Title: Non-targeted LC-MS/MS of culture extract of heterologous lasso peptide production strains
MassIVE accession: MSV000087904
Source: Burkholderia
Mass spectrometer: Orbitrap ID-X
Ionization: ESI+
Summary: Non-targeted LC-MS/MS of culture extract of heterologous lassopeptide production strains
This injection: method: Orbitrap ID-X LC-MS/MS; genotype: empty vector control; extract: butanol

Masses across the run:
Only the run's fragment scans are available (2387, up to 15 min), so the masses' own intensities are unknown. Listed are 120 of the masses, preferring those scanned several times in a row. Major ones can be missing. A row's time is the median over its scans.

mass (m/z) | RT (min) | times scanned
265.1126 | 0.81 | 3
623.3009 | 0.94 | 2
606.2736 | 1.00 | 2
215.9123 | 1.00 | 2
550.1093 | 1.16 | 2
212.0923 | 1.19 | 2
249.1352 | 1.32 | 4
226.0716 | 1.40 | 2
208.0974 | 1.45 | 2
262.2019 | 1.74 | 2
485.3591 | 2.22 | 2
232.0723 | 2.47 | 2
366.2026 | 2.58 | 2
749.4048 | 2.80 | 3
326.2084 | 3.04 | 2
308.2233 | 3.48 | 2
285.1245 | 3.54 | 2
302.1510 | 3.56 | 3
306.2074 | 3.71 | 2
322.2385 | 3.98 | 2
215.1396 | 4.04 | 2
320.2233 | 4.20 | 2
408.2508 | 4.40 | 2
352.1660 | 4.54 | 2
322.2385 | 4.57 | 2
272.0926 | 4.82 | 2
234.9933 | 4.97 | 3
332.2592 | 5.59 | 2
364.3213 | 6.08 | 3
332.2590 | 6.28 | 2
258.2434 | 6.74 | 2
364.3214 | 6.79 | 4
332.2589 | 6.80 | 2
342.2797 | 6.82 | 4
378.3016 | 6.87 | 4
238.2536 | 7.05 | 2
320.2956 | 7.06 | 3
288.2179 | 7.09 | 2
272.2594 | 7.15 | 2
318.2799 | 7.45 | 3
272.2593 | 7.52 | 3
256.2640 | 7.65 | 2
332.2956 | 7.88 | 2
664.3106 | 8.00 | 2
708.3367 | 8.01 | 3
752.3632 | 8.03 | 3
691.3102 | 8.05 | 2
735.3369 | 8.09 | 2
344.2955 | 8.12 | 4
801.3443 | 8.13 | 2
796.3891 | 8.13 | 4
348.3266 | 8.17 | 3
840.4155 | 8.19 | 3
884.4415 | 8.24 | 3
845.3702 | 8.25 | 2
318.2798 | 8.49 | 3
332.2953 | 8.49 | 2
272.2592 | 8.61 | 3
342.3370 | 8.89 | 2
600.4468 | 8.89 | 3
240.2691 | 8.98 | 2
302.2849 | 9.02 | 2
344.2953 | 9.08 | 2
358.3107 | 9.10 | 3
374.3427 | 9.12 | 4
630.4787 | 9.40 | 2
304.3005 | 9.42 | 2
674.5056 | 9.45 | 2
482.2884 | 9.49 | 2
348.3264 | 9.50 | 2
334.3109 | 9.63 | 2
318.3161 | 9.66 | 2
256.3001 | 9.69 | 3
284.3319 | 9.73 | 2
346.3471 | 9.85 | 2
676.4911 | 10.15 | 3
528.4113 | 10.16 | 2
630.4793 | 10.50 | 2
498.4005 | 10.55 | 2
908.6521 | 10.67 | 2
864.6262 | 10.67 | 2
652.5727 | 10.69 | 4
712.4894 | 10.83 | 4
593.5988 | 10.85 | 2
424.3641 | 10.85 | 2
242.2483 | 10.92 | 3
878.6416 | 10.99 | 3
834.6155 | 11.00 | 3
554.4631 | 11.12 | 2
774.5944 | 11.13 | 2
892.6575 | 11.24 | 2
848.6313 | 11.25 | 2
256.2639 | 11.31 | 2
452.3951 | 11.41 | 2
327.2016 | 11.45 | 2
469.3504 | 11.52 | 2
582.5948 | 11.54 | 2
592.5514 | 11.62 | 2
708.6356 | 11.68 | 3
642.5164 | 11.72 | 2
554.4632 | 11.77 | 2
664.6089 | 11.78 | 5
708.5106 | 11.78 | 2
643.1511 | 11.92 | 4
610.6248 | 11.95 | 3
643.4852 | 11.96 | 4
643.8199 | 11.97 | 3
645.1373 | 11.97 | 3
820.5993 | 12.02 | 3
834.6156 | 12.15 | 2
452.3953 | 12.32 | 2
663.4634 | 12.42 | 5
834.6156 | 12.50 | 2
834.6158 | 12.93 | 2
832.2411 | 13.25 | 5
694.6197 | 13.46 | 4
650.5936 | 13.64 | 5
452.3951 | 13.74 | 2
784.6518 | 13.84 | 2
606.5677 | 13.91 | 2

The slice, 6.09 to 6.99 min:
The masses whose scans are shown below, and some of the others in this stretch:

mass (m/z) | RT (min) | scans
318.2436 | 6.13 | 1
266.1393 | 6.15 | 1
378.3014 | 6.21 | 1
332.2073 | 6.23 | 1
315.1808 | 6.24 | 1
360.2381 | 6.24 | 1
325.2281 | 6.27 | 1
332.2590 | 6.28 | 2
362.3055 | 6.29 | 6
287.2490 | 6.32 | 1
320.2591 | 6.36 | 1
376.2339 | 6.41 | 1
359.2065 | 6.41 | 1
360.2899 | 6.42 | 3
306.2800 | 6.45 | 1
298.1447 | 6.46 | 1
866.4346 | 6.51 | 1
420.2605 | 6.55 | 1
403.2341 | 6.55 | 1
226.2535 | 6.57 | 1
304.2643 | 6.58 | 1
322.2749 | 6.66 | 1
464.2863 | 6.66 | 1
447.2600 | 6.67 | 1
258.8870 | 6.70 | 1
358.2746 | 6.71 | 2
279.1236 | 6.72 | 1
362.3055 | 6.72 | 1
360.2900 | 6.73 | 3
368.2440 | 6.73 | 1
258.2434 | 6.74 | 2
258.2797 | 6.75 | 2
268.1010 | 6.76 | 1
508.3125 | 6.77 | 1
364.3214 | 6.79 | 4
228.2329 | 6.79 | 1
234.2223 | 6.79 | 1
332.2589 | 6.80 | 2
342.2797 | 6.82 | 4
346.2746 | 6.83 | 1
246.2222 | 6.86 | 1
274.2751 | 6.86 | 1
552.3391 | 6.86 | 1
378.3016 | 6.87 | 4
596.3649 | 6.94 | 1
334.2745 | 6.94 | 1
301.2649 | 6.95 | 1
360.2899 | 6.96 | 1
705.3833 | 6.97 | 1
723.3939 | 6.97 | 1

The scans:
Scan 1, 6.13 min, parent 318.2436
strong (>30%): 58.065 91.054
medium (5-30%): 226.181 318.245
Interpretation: Ion formula C20H32NO2+; adduct and structure open. Estimated probability 1.00.
Fragment ions: 318.245 precursor | 91.054 C7H7+ | 58.065 C3H8N+

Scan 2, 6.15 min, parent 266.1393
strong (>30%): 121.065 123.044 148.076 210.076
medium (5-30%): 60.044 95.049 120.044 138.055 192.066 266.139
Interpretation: Ion formula C14H20NO4+; adduct and structure open. Estimated probability 0.99.
Fragment ions: 266.139 precursor | 210.076 C10H12NO4+ (C4H8 lost) | 192.066 C10H10NO3+ (C4H10O lost) | 148.076 C9H10NO+ | 138.055 C7H8NO2+ | 123.044 C7H7O2+ | 121.065 C8H9O+ | 120.044 C7H6NO+ | 95.049 C6H7O+ | 60.044 C2H6NO+

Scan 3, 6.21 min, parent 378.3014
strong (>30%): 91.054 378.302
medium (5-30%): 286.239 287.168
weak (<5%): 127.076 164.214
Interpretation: Ion formula C23H40NO3+; adduct and structure open. Estimated probability 0.98.
Fragment ions: 378.302 precursor | 127.076 C7H11O2+ | 91.054 C7H7+

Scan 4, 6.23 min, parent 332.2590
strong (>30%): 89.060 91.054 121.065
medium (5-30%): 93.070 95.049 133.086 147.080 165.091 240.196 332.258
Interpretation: Ion C21H34NO2+, likely [M]+ of C21H34NO2; structure open. Estimated probability 0.75.
Fragment ions: 332.258 precursor | 240.196 C14H26NO2+ (C7H8 lost) | 165.091 C10H13O2+ | 147.080 C10H11O+ | 121.065 C8H9O+ | 95.049 C6H7O+ | 93.070 C7H9+ | 91.054 C7H7+

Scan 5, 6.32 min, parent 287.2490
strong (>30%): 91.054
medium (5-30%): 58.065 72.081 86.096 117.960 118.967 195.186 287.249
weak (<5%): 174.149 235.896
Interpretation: Ion C19H31N2+, likely [M+H]+ of C19H30N2; structure open. Estimated probability 0.81.
Fragment ions: 287.249 precursor | 195.186 C12H23N2+ (C7H8 lost) | 91.054 C7H7+ | 86.096 C5H12N+ | 72.081 C4H10N+ | 58.065 C3H8N+

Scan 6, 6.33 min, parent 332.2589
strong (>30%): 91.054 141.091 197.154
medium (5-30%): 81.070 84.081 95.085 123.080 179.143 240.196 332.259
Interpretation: Ion formula C21H34NO2+; adduct and structure open. Estimated probability 0.98.
Fragment ions: 332.259 precursor | 240.196 C14H26NO2+ (C7H8 lost) | 197.154 C12H21O2+ | 179.143 C12H19O+ | 141.091 C8H13O2+ | 123.080 C8H11O+ | 95.085 C7H11+ | 91.054 C7H7+ | 84.081 C5H10N+ | 81.070 C6H9+

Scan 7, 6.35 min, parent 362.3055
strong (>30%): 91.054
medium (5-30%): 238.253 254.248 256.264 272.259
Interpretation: Ion formula C23H40NO2+; adduct and structure open. Estimated probability 0.99.
Fragment ions: 256.264 C16H34NO+ | 254.248 C16H32NO+ | 238.253 C16H32N+ | 91.054 C7H7+
Structure candidates for C23H40NO2 [M]+, most likely first: 0.26 C[N+](C)(CCCCCCCCCCCCCC(=O)O)Cc1ccccc1 | 0.74 none of these

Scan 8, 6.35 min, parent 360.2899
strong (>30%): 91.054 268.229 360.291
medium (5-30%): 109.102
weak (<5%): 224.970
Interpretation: Ion formula C23H38NO2+; adduct and structure open. Estimated probability 1.00.
Fragment ions: 360.291 precursor | 109.102 C8H13+ | 91.054 C7H7+

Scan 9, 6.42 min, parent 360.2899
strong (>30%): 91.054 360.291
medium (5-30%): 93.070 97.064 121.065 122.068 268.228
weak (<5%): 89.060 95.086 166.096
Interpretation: Ion formula C23H38NO2+; adduct and structure open. Estimated probability 1.00.
Fragment ions: 360.291 precursor | 121.065 C8H9O+ | 97.064 C6H9O+ | 95.086 C7H11+ | 93.070 C7H9+ | 91.054 C7H7+

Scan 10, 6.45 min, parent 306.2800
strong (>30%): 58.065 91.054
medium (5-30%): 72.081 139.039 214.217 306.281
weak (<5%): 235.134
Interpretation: Ion C20H36NO+, likely [M]+ of C20H36NO; structure open. Estimated probability 0.81.
Fragment ions: 306.281 precursor | 214.217 C13H28NO+ (C7H8 lost) | 91.054 C7H7+ | 72.081 C4H10N+ | 58.065 C3H8N+
Structure candidates for C20H36NO [M]+, most likely first: 0.07 CCCCCCCCCCCC[N+](C)(O)Cc1ccccc1 (in silico) | 0.06 C[N+](C)(CCCCCCCCCCCO)Cc1ccccc1 (in silico) | 0.87 none of these

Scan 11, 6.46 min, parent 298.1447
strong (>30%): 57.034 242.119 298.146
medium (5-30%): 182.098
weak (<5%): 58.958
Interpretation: Tentative composition C18H20NO3+.

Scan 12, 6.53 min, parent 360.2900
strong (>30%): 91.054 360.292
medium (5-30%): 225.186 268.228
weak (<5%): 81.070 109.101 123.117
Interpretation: Ion formula C23H38NO2+; adduct and structure open. Estimated probability 1.00. Class: Benzene and substituted derivatives.
Fragment ions: 360.292 precursor | 225.186 C14H25O2+ | 91.054 C7H7+

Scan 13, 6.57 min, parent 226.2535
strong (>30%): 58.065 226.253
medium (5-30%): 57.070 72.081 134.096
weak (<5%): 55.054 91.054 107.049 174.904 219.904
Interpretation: Ion C15H32N+, likely [M+H]+ of C15H31N; structure open. Estimated probability 0.94.
Fragment ions: 226.253 precursor | 72.081 C4H10N+ | 58.065 C3H8N+ | 57.070 C4H9+ | 55.054 C4H7+

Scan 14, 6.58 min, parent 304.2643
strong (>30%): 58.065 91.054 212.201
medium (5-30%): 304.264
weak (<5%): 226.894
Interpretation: Ion C20H34NO+, likely [M]+ of C20H34NO; structure open. Estimated probability 0.95. Class: Benzene and substituted derivatives.
Fragment ions: 304.264 precursor | 212.201 C13H26NO+ (C7H8 lost) | 91.054 C7H7+ | 58.065 C3H8N+
Structure candidates for C20H34NO [M]+, most likely first: 0.22 CC(=O)CCCCCCCCC[N+](C)(C)Cc1ccccc1 (in silico) | 0.78 none of these

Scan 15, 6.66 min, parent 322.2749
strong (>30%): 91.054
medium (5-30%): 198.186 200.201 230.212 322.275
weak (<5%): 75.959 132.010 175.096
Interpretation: Ion formula C20H36NO2+; adduct and structure open. Estimated probability 0.99.
Fragment ions: 322.275 precursor | 230.212 C13H28NO2+ (C7H8 lost) | 200.201 C12H26NO+ | 91.054 C7H7+

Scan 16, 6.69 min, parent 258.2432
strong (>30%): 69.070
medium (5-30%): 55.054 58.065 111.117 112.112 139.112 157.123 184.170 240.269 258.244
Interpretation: Ion C15H32NO2+, likely [M+H]+ of C15H31NO2; structure open. Estimated probability 0.92.
Fragment ions: 258.244 precursor | 184.170 C11H22NO+ (C4H10O lost) | 157.123 C9H17O2+ | 139.112 C9H15O+ | 112.112 C7H14N+ | 111.117 C8H15+ | 69.070 C5H9+ | 58.065 C3H8N+ | 55.054 C4H7+

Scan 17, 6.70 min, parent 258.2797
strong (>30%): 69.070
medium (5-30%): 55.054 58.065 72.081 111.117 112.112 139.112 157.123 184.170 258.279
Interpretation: Ion C16H36NO+, likely [M+H]+ of C16H35NO; structure open. Estimated probability 0.95.
Fragment ions: 258.279 precursor | 112.112 C7H14N+ | 111.117 C8H15+ | 72.081 C4H10N+ | 69.070 C5H9+ | 58.065 C3H8N+ | 55.054 C4H7+

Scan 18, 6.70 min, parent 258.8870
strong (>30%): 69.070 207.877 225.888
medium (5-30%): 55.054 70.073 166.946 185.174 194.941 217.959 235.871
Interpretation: Small ions: 55.054 C4H7+.

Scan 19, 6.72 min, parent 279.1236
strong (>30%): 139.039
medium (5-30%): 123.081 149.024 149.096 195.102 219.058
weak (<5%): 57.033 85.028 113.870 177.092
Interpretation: Ion C15H19O5+, likely [M+H]+ of C15H18O5; structure open. Estimated probability 0.79.
Fragment ions: 195.102 C11H15O3+ (C4H4O2 lost) | 177.092 C11H13O2+ | 149.096 C10H13O+ | 149.024 C8H5O3+ | 139.039 C7H7O3+ | 123.081 C8H11O+ | 85.028 C4H5O2+

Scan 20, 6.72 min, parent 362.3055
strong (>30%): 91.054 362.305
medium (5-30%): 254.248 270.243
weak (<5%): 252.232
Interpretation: Ion formula C23H40NO2+; adduct and structure open. Estimated probability 1.00.
Fragment ions: 362.305 precursor | 270.243 C16H32NO2+ (C7H8 lost) | 254.248 C16H32NO+ | 91.054 C7H7+

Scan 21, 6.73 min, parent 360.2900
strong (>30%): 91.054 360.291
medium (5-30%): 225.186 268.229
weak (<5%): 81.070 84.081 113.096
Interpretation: Ion formula C23H38NO2+; adduct and structure open. Estimated probability 1.00.
Fragment ions: 360.291 precursor | 225.186 C14H25O2+ | 91.054 C7H7+ | 81.070 C6H9+

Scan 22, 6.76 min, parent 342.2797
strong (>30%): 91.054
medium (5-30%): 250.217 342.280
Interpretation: Ion formula C23H36NO+; adduct and structure open. Estimated probability 0.99.
Fragment ions: 342.280 precursor | 250.217 C16H28NO+ (C7H8 lost) | 91.054 C7H7+

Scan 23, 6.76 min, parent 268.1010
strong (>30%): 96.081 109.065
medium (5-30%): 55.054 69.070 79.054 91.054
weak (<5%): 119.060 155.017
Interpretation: Ion C13H18NO3S+, likely [M+H]+ of C13H17NO3S; structure open. Estimated probability 0.98.
Fragment ions: 109.065 C7H9O+ | 96.081 C6H10N+ | 91.054 C7H7+ | 79.054 C6H7+ | 69.070 C5H9+ | 55.054 C4H7+
Structure candidates, most likely first: 0.30 5-cyanopentyl 4-methylbenzenesulfonate, Cc1ccc(S(=O)(=O)OCCCCCC#N)cc1 as [M+H]+ | 0.07 (cyclohexylideneamino) 4-methylbenzenesulfonate, Cc1ccc(S(=O)(=O)ON=C2CCCCC2)cc1 as [M+H]+ | 0.03 6-[(4-methylphenyl)sulfonylamino]hexanoic acid, Cc1ccc(S(=O)(=O)NCCCCCC(=O)O)cc1 as [M+H-H2O]+ | 0.60 none of these

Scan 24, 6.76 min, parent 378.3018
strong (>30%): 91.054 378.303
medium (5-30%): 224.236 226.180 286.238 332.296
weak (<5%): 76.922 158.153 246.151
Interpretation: Ion formula C23H40NO3+; adduct and structure open. Estimated probability 1.00.
Fragment ions: 378.303 precursor | 286.238 C16H32NO3+ (C7H8 lost) | 226.180 C13H24NO2+ | 224.236 C15H30N+ | 158.153 C9H20NO+ | 91.054 C7H7+

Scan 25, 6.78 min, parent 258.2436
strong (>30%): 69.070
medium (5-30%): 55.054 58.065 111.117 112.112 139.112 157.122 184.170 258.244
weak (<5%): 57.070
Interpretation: Ion C15H32NO2+, likely [M+H]+ of C15H31NO2; structure open. Estimated probability 0.92.
Fragment ions: 258.244 precursor | 184.170 C11H22NO+ (C4H10O lost) | 157.122 C9H17O2+ | 139.112 C9H15O+ | 112.112 C7H14N+ | 111.117 C8H15+ | 69.070 C5H9+ | 58.065 C3H8N+ | 57.070 C4H9+ | 55.054 C4H7+

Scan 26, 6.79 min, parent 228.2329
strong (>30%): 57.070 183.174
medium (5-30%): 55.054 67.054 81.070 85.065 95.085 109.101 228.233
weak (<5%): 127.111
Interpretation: Ion formula C14H30NO+; adduct and structure open. Estimated probability 1.00.
Fragment ions: 228.233 precursor | 183.174 C12H23O+ (C2H7N lost) | 127.111 C8H15O+ | 109.101 C8H13+ | 95.085 C7H11+ | 85.065 C5H9O+ | 81.070 C6H9+ | 67.054 C5H7+ | 57.070 C4H9+ | 55.054 C4H7+

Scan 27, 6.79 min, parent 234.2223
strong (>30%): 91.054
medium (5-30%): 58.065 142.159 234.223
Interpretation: Ion C16H28N+, likely [M+H]+ of C16H27N; structure open. Estimated probability 0.94.
Fragment ions: 234.223 precursor | 142.159 C9H20N+ (C7H8 lost) | 91.054 C7H7+ | 58.065 C3H8N+

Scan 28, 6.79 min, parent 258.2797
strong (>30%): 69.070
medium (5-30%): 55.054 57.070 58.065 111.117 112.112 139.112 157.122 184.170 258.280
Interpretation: Ion C16H36NO+, likely [M+H]+ of C16H35NO; structure open. Estimated probability 0.95.
Fragment ions: 258.280 precursor | 112.112 C7H14N+ | 111.117 C8H15+ | 69.070 C5H9+ | 58.065 C3H8N+ | 57.070 C4H9+ | 55.054 C4H7+

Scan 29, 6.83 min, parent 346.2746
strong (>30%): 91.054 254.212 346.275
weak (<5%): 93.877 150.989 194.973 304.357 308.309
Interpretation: Ion formula C22H36NO2+; adduct and structure open. Estimated probability 0.99.
Fragment ions: 346.275 precursor | 91.054 C7H7+

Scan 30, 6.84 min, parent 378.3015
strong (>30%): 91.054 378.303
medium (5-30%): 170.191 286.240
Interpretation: Ion formula C23H40NO3+; adduct and structure open. Estimated probability 0.93.
Fragment ions: 378.303 precursor | 170.191 C11H24N+ | 91.054 C7H7+

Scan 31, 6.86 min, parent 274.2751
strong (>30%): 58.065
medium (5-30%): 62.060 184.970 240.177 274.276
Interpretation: Ion formula C16H36NO2+; adduct and structure open. Estimated probability 0.95.
Fragment ions: 274.276 precursor | 62.060 C2H8NO+ | 58.065 C3H8N+

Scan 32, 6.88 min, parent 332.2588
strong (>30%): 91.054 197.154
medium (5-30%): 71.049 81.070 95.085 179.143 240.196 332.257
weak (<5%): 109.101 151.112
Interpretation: Ion formula C21H34NO2+; adduct and structure open. Estimated probability 0.98. Class: Benzene and substituted derivatives.
Fragment ions: 332.257 precursor | 240.196 C14H26NO2+ (C7H8 lost) | 197.154 C12H21O2+ | 179.143 C12H19O+ | 151.112 C10H15O+ | 109.101 C8H13+ | 95.085 C7H11+ | 91.054 C7H7+ | 81.070 C6H9+ | 71.049 C4H7O+

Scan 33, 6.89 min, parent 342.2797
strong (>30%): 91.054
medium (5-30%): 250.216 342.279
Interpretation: Ion formula C23H36NO+; adduct and structure open. Estimated probability 0.99.
Fragment ions: 342.279 precursor | 250.216 C16H28NO+ (C7H8 lost) | 91.054 C7H7+

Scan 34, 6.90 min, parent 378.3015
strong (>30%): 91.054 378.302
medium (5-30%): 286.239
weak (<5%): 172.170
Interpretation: Ion formula C23H40NO3+; adduct and structure open. Estimated probability 0.98.
Fragment ions: 378.302 precursor | 286.239 C16H32NO3+ (C7H8 lost) | 172.170 C10H22NO+ | 91.054 C7H7+

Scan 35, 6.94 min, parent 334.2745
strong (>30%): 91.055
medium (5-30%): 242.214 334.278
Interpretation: Ion formula C21H36NO2+; adduct and structure open. Estimated probability 0.99.
Fragment ions: 334.278 precursor | 91.055 C7H7+

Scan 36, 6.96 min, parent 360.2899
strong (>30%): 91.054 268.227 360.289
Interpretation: Ion formula C23H38NO2+; adduct and structure open. Estimated probability 1.00.
Fragment ions: 360.289 precursor | 268.227 C16H30NO2+ (C7H8 lost) | 91.054 C7H7+

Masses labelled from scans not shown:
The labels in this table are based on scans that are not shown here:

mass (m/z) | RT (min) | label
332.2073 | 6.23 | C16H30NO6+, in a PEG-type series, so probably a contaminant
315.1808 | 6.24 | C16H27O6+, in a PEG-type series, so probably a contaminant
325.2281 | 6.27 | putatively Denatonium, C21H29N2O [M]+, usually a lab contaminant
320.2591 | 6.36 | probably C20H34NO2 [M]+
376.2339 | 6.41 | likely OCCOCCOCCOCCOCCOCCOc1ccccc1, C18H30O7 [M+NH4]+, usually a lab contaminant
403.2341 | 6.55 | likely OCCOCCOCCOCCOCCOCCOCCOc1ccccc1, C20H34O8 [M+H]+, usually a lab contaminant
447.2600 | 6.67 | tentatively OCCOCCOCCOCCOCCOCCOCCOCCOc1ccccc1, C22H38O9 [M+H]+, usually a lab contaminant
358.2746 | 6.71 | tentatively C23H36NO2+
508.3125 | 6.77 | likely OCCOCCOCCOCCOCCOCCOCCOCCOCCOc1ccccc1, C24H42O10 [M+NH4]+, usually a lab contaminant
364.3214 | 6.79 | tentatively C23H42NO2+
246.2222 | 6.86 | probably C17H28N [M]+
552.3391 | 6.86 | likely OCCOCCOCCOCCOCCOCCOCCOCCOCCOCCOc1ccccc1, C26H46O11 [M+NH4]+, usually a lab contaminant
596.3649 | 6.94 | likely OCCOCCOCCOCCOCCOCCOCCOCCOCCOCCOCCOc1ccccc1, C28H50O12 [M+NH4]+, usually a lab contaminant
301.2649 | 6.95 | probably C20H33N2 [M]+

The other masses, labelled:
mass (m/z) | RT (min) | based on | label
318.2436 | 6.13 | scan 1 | C20H32NO2+
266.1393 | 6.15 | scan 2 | C14H20NO4+
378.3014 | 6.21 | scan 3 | C23H40NO3+
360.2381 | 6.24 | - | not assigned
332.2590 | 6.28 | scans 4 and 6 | probably C21H34NO2 [M]+
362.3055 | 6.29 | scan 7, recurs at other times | C23H40NO2+ (perhaps background, or a peak's tail)
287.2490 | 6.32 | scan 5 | probably C19H30N2 [M+H]+
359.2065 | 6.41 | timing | probably [M+H]+ of the molecule that gives 376.2339 (likely OCCOCCOCCOCCOCCOCCOc1ccccc1), usually a lab contaminant
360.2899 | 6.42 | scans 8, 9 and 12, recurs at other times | C23H38NO2+ (perhaps background, or a peak's tail)
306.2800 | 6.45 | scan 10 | probably C20H36NO [M]+
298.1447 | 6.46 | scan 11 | tentatively C18H20NO3+
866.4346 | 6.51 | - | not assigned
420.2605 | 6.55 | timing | probably [M+NH4]+ of the molecule that gives 403.2341 (likely OCCOCCOCCOCCOCCOCCOCCOc1ccccc1), usually a lab contaminant
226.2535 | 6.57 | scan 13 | probably C15H31N [M+H]+
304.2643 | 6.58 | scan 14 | probably C20H34NO [M]+
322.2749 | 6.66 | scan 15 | C20H36NO2+
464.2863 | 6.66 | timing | probably [M+NH4]+ of the molecule that gives 447.2600 (tentatively OCCOCCOCCOCCOCCOCCOCCOCCOc1ccccc1), usually a lab contaminant
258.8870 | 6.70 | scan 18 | not assigned
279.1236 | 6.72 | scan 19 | probably C15H18O5 [M+H]+
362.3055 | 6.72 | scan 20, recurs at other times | C23H40NO2+ (perhaps background, or a peak's tail)
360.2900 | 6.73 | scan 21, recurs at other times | C23H38NO2+ (perhaps background, or a peak's tail)
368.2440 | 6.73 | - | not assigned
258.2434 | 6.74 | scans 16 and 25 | probably C15H31NO2 [M+H]+
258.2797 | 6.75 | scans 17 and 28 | probably C16H35NO [M+H]+
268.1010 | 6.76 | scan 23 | probably C13H17NO3S [M+H]+
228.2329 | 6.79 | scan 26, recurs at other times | C14H30NO+ (perhaps background, or a peak's tail)
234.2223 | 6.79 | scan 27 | probably C16H27N [M+H]+
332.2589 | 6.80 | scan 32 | C21H34NO2+
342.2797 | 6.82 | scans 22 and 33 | C23H36NO+
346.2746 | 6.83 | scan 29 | C22H36NO2+
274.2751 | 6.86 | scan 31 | C16H36NO2+
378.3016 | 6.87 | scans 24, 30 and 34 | C23H40NO3+
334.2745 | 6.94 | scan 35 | C21H36NO2+
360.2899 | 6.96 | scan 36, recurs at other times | C23H38NO2+ (perhaps background, or a peak's tail)
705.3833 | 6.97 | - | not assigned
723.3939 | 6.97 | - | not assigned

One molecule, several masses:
- At 6.41 min, 2 masses probably come from one molecule, likely OCCOCCOCCOCCOCCOCCOc1ccccc1 (C18H30O7), usually a lab contaminant: 376.2339 [M+NH4]+ and 359.2065 [M+H]+.
- At 6.55 min, 2 masses probably come from one molecule, likely OCCOCCOCCOCCOCCOCCOCCOc1ccccc1 (C20H34O8), usually a lab contaminant: 403.2341 [M+H]+ and 420.2605 [M+NH4]+.
- At 6.67 min, 2 masses probably come from one molecule, tentatively OCCOCCOCCOCCOCCOCCOCCOCCOc1ccccc1 (C22H38O9), usually a lab contaminant: 447.2600 [M+H]+ and 464.2863 [M+NH4]+.